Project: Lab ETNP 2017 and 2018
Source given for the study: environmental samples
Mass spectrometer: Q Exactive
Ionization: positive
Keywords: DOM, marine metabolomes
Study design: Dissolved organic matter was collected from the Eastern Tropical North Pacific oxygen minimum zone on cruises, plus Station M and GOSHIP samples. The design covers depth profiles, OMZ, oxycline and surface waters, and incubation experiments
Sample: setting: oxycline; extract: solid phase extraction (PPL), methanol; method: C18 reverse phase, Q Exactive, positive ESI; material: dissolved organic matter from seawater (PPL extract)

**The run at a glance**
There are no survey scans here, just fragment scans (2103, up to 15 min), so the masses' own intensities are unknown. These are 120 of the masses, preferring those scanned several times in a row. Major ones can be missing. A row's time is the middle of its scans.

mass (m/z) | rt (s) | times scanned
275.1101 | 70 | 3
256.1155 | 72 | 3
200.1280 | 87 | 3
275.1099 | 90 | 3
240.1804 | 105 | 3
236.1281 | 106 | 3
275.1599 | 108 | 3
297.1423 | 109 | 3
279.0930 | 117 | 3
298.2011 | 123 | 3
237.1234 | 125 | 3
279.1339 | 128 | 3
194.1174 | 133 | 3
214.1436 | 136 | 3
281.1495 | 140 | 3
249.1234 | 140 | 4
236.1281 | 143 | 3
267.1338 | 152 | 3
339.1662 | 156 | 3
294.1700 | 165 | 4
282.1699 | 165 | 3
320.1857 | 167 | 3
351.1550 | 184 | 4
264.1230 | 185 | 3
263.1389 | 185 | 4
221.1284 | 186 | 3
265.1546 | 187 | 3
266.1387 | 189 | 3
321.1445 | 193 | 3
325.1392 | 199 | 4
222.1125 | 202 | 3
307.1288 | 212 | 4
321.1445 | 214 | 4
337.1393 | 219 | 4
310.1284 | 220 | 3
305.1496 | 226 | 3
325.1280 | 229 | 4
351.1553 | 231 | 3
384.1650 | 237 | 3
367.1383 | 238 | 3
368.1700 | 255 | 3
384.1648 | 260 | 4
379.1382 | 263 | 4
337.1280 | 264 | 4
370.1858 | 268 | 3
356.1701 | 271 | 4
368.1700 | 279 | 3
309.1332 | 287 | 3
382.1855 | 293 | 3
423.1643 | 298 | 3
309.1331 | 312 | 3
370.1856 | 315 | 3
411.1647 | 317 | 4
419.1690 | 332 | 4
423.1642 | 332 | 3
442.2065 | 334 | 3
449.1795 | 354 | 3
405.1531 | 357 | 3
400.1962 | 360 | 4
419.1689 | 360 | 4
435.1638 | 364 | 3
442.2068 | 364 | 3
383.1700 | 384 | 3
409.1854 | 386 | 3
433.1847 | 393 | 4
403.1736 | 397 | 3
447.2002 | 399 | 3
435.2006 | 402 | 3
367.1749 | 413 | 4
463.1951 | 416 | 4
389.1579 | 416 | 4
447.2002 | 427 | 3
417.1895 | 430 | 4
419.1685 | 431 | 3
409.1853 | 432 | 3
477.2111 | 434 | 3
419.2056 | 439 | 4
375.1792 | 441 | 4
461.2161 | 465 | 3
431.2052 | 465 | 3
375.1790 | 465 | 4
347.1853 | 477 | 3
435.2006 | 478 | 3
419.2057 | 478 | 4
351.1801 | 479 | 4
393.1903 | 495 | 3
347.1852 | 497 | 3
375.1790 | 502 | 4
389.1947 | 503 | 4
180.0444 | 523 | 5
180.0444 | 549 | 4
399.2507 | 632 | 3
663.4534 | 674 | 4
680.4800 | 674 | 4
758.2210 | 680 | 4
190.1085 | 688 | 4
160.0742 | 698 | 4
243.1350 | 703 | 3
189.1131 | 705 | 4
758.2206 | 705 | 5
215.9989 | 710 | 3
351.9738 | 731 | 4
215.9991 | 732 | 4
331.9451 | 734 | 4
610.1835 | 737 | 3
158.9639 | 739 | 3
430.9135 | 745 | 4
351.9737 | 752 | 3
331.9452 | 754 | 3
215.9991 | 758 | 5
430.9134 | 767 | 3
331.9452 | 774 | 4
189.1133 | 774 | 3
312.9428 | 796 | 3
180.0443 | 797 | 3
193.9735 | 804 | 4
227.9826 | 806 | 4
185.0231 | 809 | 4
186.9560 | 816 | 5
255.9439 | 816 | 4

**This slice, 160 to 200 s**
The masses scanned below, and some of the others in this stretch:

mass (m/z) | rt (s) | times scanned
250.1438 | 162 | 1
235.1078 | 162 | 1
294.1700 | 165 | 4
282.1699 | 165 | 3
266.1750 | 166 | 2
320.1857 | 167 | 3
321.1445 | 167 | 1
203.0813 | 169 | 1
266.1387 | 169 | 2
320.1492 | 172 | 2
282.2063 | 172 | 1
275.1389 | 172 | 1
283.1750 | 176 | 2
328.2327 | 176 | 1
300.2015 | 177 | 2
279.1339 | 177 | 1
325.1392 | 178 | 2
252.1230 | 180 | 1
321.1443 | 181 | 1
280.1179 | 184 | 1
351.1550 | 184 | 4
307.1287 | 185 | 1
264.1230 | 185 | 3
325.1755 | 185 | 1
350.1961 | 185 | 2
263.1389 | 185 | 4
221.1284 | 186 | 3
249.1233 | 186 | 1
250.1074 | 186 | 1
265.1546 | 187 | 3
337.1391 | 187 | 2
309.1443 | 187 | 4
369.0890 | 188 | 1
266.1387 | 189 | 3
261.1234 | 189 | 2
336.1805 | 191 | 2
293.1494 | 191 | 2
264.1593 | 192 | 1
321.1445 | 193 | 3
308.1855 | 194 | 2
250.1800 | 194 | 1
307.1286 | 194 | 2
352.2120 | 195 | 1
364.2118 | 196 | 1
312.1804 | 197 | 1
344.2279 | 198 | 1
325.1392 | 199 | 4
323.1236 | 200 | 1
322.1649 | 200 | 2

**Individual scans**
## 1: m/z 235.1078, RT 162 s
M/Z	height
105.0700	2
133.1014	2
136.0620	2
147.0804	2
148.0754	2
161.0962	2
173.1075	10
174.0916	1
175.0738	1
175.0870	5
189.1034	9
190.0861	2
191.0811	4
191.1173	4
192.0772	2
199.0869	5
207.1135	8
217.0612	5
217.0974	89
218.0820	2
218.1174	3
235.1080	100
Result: Composition C12H15N2O3+; not identified further.
Peak formulas, by exact mass: 173.1075 = C11H13N2+ (CH2O3 lost); 175.0870 = C10H11N2O+ (C2H4O2 lost); 191.0811 = C10H11N2O2+ (C2H4O lost); 191.1173 = C11H15N2O+ (CO2 lost); 199.0869 = C12H11N2O+ (2 H2O lost); 207.1135 = C11H15N2O2+ (CO lost); 217.0974 = C12H13N2O2+ (H2O lost); 235.1080 = C12H15N2O3+ precursor

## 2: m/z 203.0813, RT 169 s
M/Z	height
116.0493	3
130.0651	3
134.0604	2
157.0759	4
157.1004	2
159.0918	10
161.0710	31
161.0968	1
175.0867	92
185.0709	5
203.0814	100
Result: Composition C11H11N2O2+; not identified further.
Peak formulas, by exact mass: 157.0759 = C10H9N2+ (CH2O2 lost); 159.0918 = C10H11N2+ (CO2 lost); 161.0710 = C9H9N2O+ (C2H2O lost); 175.0867 = C10H11N2O+ (CO lost); 185.0709 = C11H9N2O+ (H2O lost); 203.0814 = C11H11N2O2+ precursor

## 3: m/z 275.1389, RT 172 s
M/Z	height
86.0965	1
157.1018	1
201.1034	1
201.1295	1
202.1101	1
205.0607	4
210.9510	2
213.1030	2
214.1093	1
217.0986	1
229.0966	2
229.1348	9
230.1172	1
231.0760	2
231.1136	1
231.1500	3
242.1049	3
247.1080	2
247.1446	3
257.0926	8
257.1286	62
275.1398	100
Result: Composition C15H19N2O3+; not identified further.
Peak formulas, by exact mass: 205.0607 = C10H9N2O3+ (C5H10 lost); 231.1500 = C14H19N2O+ (CO2 lost); 247.1446 = C14H19N2O2+ (CO lost); 257.1286 = C15H17N2O2+ (H2O lost); 275.1398 = C15H19N2O3+ precursor

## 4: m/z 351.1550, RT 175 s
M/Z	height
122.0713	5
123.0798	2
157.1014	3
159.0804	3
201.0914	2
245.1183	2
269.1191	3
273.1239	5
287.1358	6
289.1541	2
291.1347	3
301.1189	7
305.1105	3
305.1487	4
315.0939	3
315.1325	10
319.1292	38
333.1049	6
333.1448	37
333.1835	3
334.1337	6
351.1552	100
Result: Ion formula probably C17H23N2O6+.
Peak formulas, by exact mass: 123.0798 = C8H11O+; 157.1014 = C12H13+; 159.0804 = C11H11O+; 201.0914 = C13H13O2+; 245.1183 = C15H17O3+; 273.1239 = C15H17N2O3+ (C2H6O3 lost); 287.1358 = C13H21NO6+•; 289.1541 = C16H21N2O3+ (CH2O3 lost); 291.1347 = C15H19N2O4+ (C2H4O2 lost); 301.1189 = C16H17N2O4+; 305.1487 = C16H21N2O4+ (CH2O2 lost); 315.1325 = C17H19N2O4+ (2 H2O lost); 319.1292 = C16H19N2O5+ (CH4O lost); 333.1448 = C17H21N2O5+ (H2O lost); 351.1552 = C17H23N2O6+ precursor

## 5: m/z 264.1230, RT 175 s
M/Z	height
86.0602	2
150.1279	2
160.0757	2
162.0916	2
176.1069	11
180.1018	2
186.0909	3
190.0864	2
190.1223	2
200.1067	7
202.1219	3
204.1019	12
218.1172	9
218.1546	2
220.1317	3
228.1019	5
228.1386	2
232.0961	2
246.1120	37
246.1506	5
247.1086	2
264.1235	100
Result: Composition C14H18NO4+; not identified further.
Peak formulas, by exact mass: 86.0602 = C4H8NO+; 150.1279 = C10H16N+; 160.0757 = C10H10NO+; 162.0916 = C10H12NO+; 176.1069 = C11H14NO+ (C3H4O3 lost); 180.1018 = C10H14NO2+ (C4H4O2 lost); 186.0909 = C12H12NO+ (C2H6O3 lost); 190.0864 = C11H12NO2+ (C3H6O2 lost); 190.1223 = C12H16NO+ (C2H2O3 lost); 200.1067 = C13H14NO+ (CH2O2 + H2O lost); 202.1219 = C13H16NO+ (CH2O3 lost); 204.1019 = C12H14NO2+ (C2H4O2 lost); 218.1172 = C13H16NO2+ (CH2O2 lost); 228.1019 = C14H14NO2+ (2 H2O lost); 232.0961 = C13H14NO3+ (CH4O lost); 246.1120 = C14H16NO3+ (H2O lost); 264.1235 = C14H18NO4+ precursor

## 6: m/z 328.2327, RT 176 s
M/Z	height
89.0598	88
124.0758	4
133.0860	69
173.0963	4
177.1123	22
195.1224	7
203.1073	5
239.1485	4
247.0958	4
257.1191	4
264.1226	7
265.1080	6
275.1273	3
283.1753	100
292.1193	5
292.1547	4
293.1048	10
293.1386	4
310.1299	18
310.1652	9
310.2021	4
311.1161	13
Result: C14H34NO7+; most likely C14H30O7 as [M+NH4]+. No structure assigned. Likely class: Organooxygen compounds.
Peak formulas, by exact mass: 89.0598 = C4H9O2+; 133.0860 = C6H13O3+; 177.1123 = C8H17O4+; 195.1224 = C8H19O5+; 283.1753 = C12H27O7+ (C2H7N lost)

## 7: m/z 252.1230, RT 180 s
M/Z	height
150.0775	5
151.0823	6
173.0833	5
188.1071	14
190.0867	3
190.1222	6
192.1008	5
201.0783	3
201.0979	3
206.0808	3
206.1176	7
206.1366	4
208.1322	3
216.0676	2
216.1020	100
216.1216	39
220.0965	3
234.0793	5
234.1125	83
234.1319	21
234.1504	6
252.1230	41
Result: C13H18NO4+; most likely C13H17NO4 as [M+H]+. No structure assigned.
Peak formulas, by exact mass: 188.1071 = C12H14NO+ (CH2O2 + H2O lost); 190.1222 = C12H16NO+ (CH2O3 lost); 206.1176 = C12H16NO2+ (CH2O2 lost); 216.1020 = C13H14NO2+ (2 H2O lost); 234.1125 = C13H16NO3+ (H2O lost); 252.1230 = C13H18NO4+ precursor

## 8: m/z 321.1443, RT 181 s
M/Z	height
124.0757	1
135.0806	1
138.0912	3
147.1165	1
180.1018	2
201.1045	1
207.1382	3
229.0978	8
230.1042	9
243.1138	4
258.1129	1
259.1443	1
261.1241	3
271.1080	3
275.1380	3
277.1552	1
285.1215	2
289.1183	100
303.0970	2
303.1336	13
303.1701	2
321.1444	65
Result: Composition C16H21N2O5+; not identified further.
Peak formulas, by exact mass: 229.0978 = C13H13N2O2+ (C3H8O3 lost); 289.1183 = C15H17N2O4+ (CH4O lost); 303.1336 = C16H19N2O4+ (H2O lost); 321.1444 = C16H21N2O5+ precursor

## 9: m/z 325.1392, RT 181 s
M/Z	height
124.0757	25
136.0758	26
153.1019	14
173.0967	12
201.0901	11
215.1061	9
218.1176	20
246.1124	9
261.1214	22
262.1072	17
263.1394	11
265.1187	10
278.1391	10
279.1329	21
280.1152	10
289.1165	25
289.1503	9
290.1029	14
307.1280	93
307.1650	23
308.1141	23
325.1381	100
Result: Composition C15H21N2O6+; not identified further.
Peak formulas, by exact mass: 124.0757 = C7H10NO+; 136.0758 = C8H10NO+; 153.1019 = C8H13N2O+; 173.0967 = C12H13O+; 201.0901 = C13H13O2+; 215.1061 = C14H15O2+; 218.1176 = C13H16NO2+; 246.1124 = C14H16NO3+ (CH5NO3 lost); 262.1072 = C14H16NO4+ (CH5NO2 lost); 263.1394 = C14H19N2O3+ (CH2O3 lost); 265.1187 = C13H17N2O4+ (C2H4O2 lost); 279.1329 = C14H19N2O4+ (CH2O2 lost); 290.1029 = C15H16NO5+ (H2O + NH3 lost); 307.1280 = C15H19N2O5+ (H2O lost); 308.1141 = C15H18NO6+ (NH3 lost); 325.1381 = C15H21N2O6+ precursor

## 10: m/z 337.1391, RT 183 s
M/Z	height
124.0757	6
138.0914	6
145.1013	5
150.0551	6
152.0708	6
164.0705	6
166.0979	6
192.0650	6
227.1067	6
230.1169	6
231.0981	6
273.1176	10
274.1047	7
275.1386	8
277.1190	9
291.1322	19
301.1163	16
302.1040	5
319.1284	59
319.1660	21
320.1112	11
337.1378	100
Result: Composition C16H21N2O6+; not identified further.
Peak formulas, by exact mass: 124.0757 = C7H10NO+; 138.0914 = C8H12NO+; 145.1013 = C11H13+; 150.0551 = C8H8NO2+; 152.0708 = C8H10NO2+; 164.0705 = C9H10NO2+; 192.0650 = C10H10NO3+; 227.1067 = C15H15O2+; 230.1169 = C14H16NO2+; 231.0981 = C9H15N2O5+; 275.1386 = C15H19N2O3+ (CH2O3 lost); 277.1190 = C14H17N2O4+ (C2H4O2 lost); 319.1284 = C16H19N2O5+ (H2O lost); 337.1378 = C16H21N2O6+ precursor

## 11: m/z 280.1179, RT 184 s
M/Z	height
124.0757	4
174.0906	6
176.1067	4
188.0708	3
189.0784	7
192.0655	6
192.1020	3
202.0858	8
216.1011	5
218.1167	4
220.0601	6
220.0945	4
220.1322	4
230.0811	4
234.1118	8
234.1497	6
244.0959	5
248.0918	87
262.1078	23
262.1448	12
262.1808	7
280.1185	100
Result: Composition C14H18NO5+; not identified further.
Peak formulas, by exact mass: 124.0757 = C7H10NO+; 174.0906 = C11H12NO+; 176.1067 = C11H14NO+; 192.0655 = C10H10NO3+ (C4H8O2 lost); 202.0858 = C12H12NO2+ (C2H6O3 lost); 216.1011 = C13H14NO2+ (CH2O2 + H2O lost); 218.1167 = C13H16NO2+ (CH2O3 lost); 220.0601 = C11H10NO4+ (C3H8O lost); 230.0811 = C13H12NO3+; 234.1118 = C13H16NO3+ (CH2O2 lost); 244.0959 = C14H14NO3+ (2 H2O lost); 248.0918 = C13H14NO4+ (CH4O lost); 262.1078 = C14H16NO4+ (H2O lost); 280.1185 = C14H18NO5+ precursor

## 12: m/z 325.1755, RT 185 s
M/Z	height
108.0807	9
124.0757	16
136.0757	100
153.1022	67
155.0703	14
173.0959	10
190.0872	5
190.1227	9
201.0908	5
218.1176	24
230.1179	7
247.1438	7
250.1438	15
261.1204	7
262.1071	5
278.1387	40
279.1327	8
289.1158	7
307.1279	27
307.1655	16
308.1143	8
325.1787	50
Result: Ion formula probably C16H25N2O5+.
Peak formulas, by exact mass: 108.0807 = C7H10N+; 124.0757 = C7H10NO+; 136.0757 = C8H10NO+; 153.1022 = C8H13N2O+; 155.0703 = C8H11O3+; 173.0959 = C12H13O+; 190.0872 = C11H12NO2+; 190.1227 = C12H16NO+; 201.0908 = C13H13O2+; 218.1176 = C13H16NO2+; 230.1179 = C14H16NO2+; 247.1438 = C14H19N2O2+ (C2H6O3 lost); 250.1438 = C14H20NO3+ (C2H5NO2 lost); 262.1071 = C14H16NO4+; 278.1387 = C15H20NO4+ (CH5NO lost); 279.1327 = C14H19N2O4+ (C2H6O lost); 307.1655 = C16H23N2O4+ (H2O lost); 325.1787 = C16H25N2O5+ precursor

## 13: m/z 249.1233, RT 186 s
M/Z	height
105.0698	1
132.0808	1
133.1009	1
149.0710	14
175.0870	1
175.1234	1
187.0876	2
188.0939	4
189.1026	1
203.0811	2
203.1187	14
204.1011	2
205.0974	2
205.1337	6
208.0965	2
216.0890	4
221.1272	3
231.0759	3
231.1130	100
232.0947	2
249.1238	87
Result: C13H17N2O3+; most likely C13H16N2O3 as [M+H]+. No structure assigned.
Peak formulas, by exact mass: 149.0710 = C8H9N2O+; 203.1187 = C12H15N2O+ (CH2O2 lost); 205.1337 = C12H17N2O+ (CO2 lost); 231.1130 = C13H15N2O2+ (H2O lost); 249.1238 = C13H17N2O3+ precursor

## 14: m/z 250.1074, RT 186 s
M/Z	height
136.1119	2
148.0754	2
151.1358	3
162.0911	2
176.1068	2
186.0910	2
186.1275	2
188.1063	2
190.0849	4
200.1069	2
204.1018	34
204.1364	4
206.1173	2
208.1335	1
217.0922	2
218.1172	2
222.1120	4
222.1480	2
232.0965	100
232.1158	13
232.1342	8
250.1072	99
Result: Ion formula probably C13H16NO4+.
Peak formulas, by exact mass: 204.1018 = C12H14NO2+ (CH2O2 lost); 222.1120 = C12H16NO3+ (CO lost); 232.0965 = C13H14NO3+ (H2O lost); 250.1072 = C13H16NO4+ precursor

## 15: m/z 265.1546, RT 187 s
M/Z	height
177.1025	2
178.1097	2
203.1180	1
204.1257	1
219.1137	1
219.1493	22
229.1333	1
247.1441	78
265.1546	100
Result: Composition C14H21N2O3+; not identified further.
Peak formulas, by exact mass: 219.1493 = C13H19N2O+ (CH2O2 lost); 247.1441 = C14H19N2O2+ (H2O lost); 265.1546 = C14H21N2O3+ precursor

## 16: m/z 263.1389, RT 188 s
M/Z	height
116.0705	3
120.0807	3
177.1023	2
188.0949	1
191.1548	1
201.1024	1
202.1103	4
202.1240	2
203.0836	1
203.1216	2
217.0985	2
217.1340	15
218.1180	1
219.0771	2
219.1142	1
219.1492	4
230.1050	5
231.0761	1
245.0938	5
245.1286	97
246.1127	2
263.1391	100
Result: Composition C14H19N2O3+; not identified further.
Peak formulas, by exact mass: 217.1340 = C13H17N2O+ (CH2O2 lost); 219.1492 = C13H19N2O+ (CO2 lost); 245.1286 = C14H17N2O2+ (H2O lost); 263.1391 = C14H19N2O3+ precursor

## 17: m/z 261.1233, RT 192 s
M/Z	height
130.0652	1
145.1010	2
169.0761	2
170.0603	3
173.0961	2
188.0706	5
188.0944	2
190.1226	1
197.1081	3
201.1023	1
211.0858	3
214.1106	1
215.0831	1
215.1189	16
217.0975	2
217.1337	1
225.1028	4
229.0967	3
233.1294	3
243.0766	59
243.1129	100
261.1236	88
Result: C14H17N2O3+; most likely C14H16N2O3 as [M+H]+. No structure assigned.
Peak formulas, by exact mass: 188.0706 = C11H10NO2+ (C3H7NO lost); 215.1189 = C13H15N2O+ (CH2O2 lost); 243.1129 = C14H15N2O2+ (H2O lost); 261.1236 = C14H17N2O3+ precursor

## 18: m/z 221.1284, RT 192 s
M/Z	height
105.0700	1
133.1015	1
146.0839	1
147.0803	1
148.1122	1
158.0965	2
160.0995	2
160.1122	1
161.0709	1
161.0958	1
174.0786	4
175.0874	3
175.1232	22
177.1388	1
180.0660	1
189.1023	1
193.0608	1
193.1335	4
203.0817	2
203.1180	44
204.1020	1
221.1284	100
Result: C12H17N2O2+; most likely C12H16N2O2 as [M+H]+. No structure assigned.
Peak formulas, by exact mass: 175.0874 = C10H11N2O+ (C2H6O lost); 175.1232 = C11H15N2+ (CH2O2 lost); 193.1335 = C11H17N2O+ (CO lost); 203.1180 = C12H15N2O+ (H2O lost); 221.1284 = C12H17N2O2+ precursor

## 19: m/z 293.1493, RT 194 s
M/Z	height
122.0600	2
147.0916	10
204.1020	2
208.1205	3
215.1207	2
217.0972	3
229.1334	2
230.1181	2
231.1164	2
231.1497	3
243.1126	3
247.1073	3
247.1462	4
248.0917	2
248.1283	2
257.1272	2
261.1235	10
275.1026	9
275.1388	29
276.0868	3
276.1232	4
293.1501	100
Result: Composition C15H21N2O4+; not identified further.
Peak formulas, by exact mass: 122.0600 = C7H8NO+; 147.0916 = C9H11N2+; 204.1020 = C12H14NO2+ (C3H7NO2 lost); 208.1205 = C11H16N2O2+•; 217.0972 = C12H13N2O2+ (C3H8O2 lost); 229.1334 = C14H17N2O+ (CH2O2 + H2O lost); 230.1181 = C14H16NO2+ (CH5NO2 lost); 231.1497 = C14H19N2O+ (CH2O3 lost); 243.1126 = C14H15N2O2+; 247.1073 = C13H15N2O3+ (C2H6O lost); 248.0917 = C13H14NO4+ (C2H7N lost); 248.1283 = C14H18NO3+ (CH3NO lost); 261.1235 = C14H17N2O3+ (CH4O lost); 275.1388 = C15H19N2O3+ (H2O lost); 276.1232 = C15H18NO4+ (NH3 lost); 293.1501 = C15H21N2O4+ precursor

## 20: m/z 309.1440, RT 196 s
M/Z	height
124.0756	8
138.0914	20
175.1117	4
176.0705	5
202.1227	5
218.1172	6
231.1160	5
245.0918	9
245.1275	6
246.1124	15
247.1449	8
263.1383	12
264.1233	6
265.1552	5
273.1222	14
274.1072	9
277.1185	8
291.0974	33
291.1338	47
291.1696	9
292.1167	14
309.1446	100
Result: Composition C15H21N2O5+; not identified further.
Peak formulas, by exact mass: 124.0756 = C7H10NO+; 138.0914 = C8H12NO+; 175.1117 = C12H15O+; 176.0705 = C10H10NO2+; 202.1227 = C13H16NO+; 218.1172 = C13H16NO2+ (C2H5NO3 lost); 245.0918 = C13H13N2O3+; 245.1275 = C14H17N2O2+ (CH2O2 + H2O lost); 246.1124 = C14H16NO3+ (CH5NO2 lost); 247.1449 = C14H19N2O2+ (CH2O3 lost); 263.1383 = C14H19N2O3+ (CH2O2 lost); 264.1233 = C14H18NO4+ (CH3NO lost); 265.1552 = C14H21N2O3+ (CO2 lost); 273.1222 = C15H17N2O3+ (2 H2O lost); 274.1072 = C15H16NO4+ (H2O + NH3 lost); 277.1185 = C14H17N2O4+ (CH4O lost); 291.1338 = C15H19N2O4+ (H2O lost); 292.1167 = C15H18NO5+ (NH3 lost); 309.1446 = C15H21N2O5+ precursor

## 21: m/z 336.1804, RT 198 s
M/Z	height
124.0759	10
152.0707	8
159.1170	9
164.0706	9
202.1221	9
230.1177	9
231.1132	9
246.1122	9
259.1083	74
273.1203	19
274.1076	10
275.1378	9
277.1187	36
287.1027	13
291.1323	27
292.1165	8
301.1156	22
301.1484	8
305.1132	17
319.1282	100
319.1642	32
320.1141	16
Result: Ion formula probably C18H26NO5+. A better scan would help confirm this. Much of the strong signal is not assigned to this ion.

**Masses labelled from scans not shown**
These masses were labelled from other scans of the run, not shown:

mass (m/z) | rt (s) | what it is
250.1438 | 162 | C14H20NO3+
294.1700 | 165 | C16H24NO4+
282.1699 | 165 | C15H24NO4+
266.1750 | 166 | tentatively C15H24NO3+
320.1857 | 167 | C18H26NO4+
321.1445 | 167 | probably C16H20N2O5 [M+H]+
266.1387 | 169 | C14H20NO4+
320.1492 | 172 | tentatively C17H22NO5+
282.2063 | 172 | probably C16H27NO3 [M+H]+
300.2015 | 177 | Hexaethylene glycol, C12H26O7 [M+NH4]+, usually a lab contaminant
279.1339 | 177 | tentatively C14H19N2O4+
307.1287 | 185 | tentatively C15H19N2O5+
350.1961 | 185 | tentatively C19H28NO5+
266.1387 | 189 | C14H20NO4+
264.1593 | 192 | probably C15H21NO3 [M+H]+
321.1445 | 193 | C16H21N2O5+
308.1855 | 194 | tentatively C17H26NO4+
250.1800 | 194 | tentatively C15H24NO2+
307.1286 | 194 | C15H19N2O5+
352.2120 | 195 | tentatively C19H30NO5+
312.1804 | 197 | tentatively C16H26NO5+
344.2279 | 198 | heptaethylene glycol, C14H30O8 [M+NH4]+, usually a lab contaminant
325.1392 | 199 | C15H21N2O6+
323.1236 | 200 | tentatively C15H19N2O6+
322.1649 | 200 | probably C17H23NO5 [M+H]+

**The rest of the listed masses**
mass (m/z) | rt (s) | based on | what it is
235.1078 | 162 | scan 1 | C12H15N2O3+
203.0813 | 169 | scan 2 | C11H11N2O2+
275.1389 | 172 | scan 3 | C15H19N2O3+
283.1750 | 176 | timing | probably [M+H]+ of the molecule that gives 300.2015 (Hexaethylene glycol), usually a lab contaminant
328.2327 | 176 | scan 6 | probably C14H30O7 [M+NH4]+
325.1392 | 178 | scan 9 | C15H21N2O6+
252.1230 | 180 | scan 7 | probably C13H17NO4 [M+H]+
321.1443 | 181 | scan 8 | C16H21N2O5+
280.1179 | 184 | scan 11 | C14H18NO5+
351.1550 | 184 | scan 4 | tentatively C17H23N2O6+
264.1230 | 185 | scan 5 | C14H18NO4+
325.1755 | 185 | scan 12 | tentatively C16H25N2O5+
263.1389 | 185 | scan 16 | C14H19N2O3+
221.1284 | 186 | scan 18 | probably C12H16N2O2 [M+H]+
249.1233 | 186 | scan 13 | probably C13H16N2O3 [M+H]+
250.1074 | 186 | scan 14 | tentatively C13H16NO4+
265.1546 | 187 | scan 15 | C14H21N2O3+
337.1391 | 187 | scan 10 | C16H21N2O6+
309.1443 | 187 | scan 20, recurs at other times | C15H21N2O5+ (perhaps background, or a peak's tail)
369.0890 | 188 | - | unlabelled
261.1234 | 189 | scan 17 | probably C14H16N2O3 [M+H]+
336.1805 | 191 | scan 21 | tentatively C18H26NO5+ (the spectrum may be mixed)
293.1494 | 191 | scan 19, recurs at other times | C15H21N2O4+ (perhaps background, or a peak's tail)
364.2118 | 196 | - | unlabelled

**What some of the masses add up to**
- At 177 s, 2 masses probably come from one molecule, Hexaethylene glycol (C12H26O7), usually a lab contaminant: 300.2015 [M+NH4]+ and 283.1750 [M+H]+.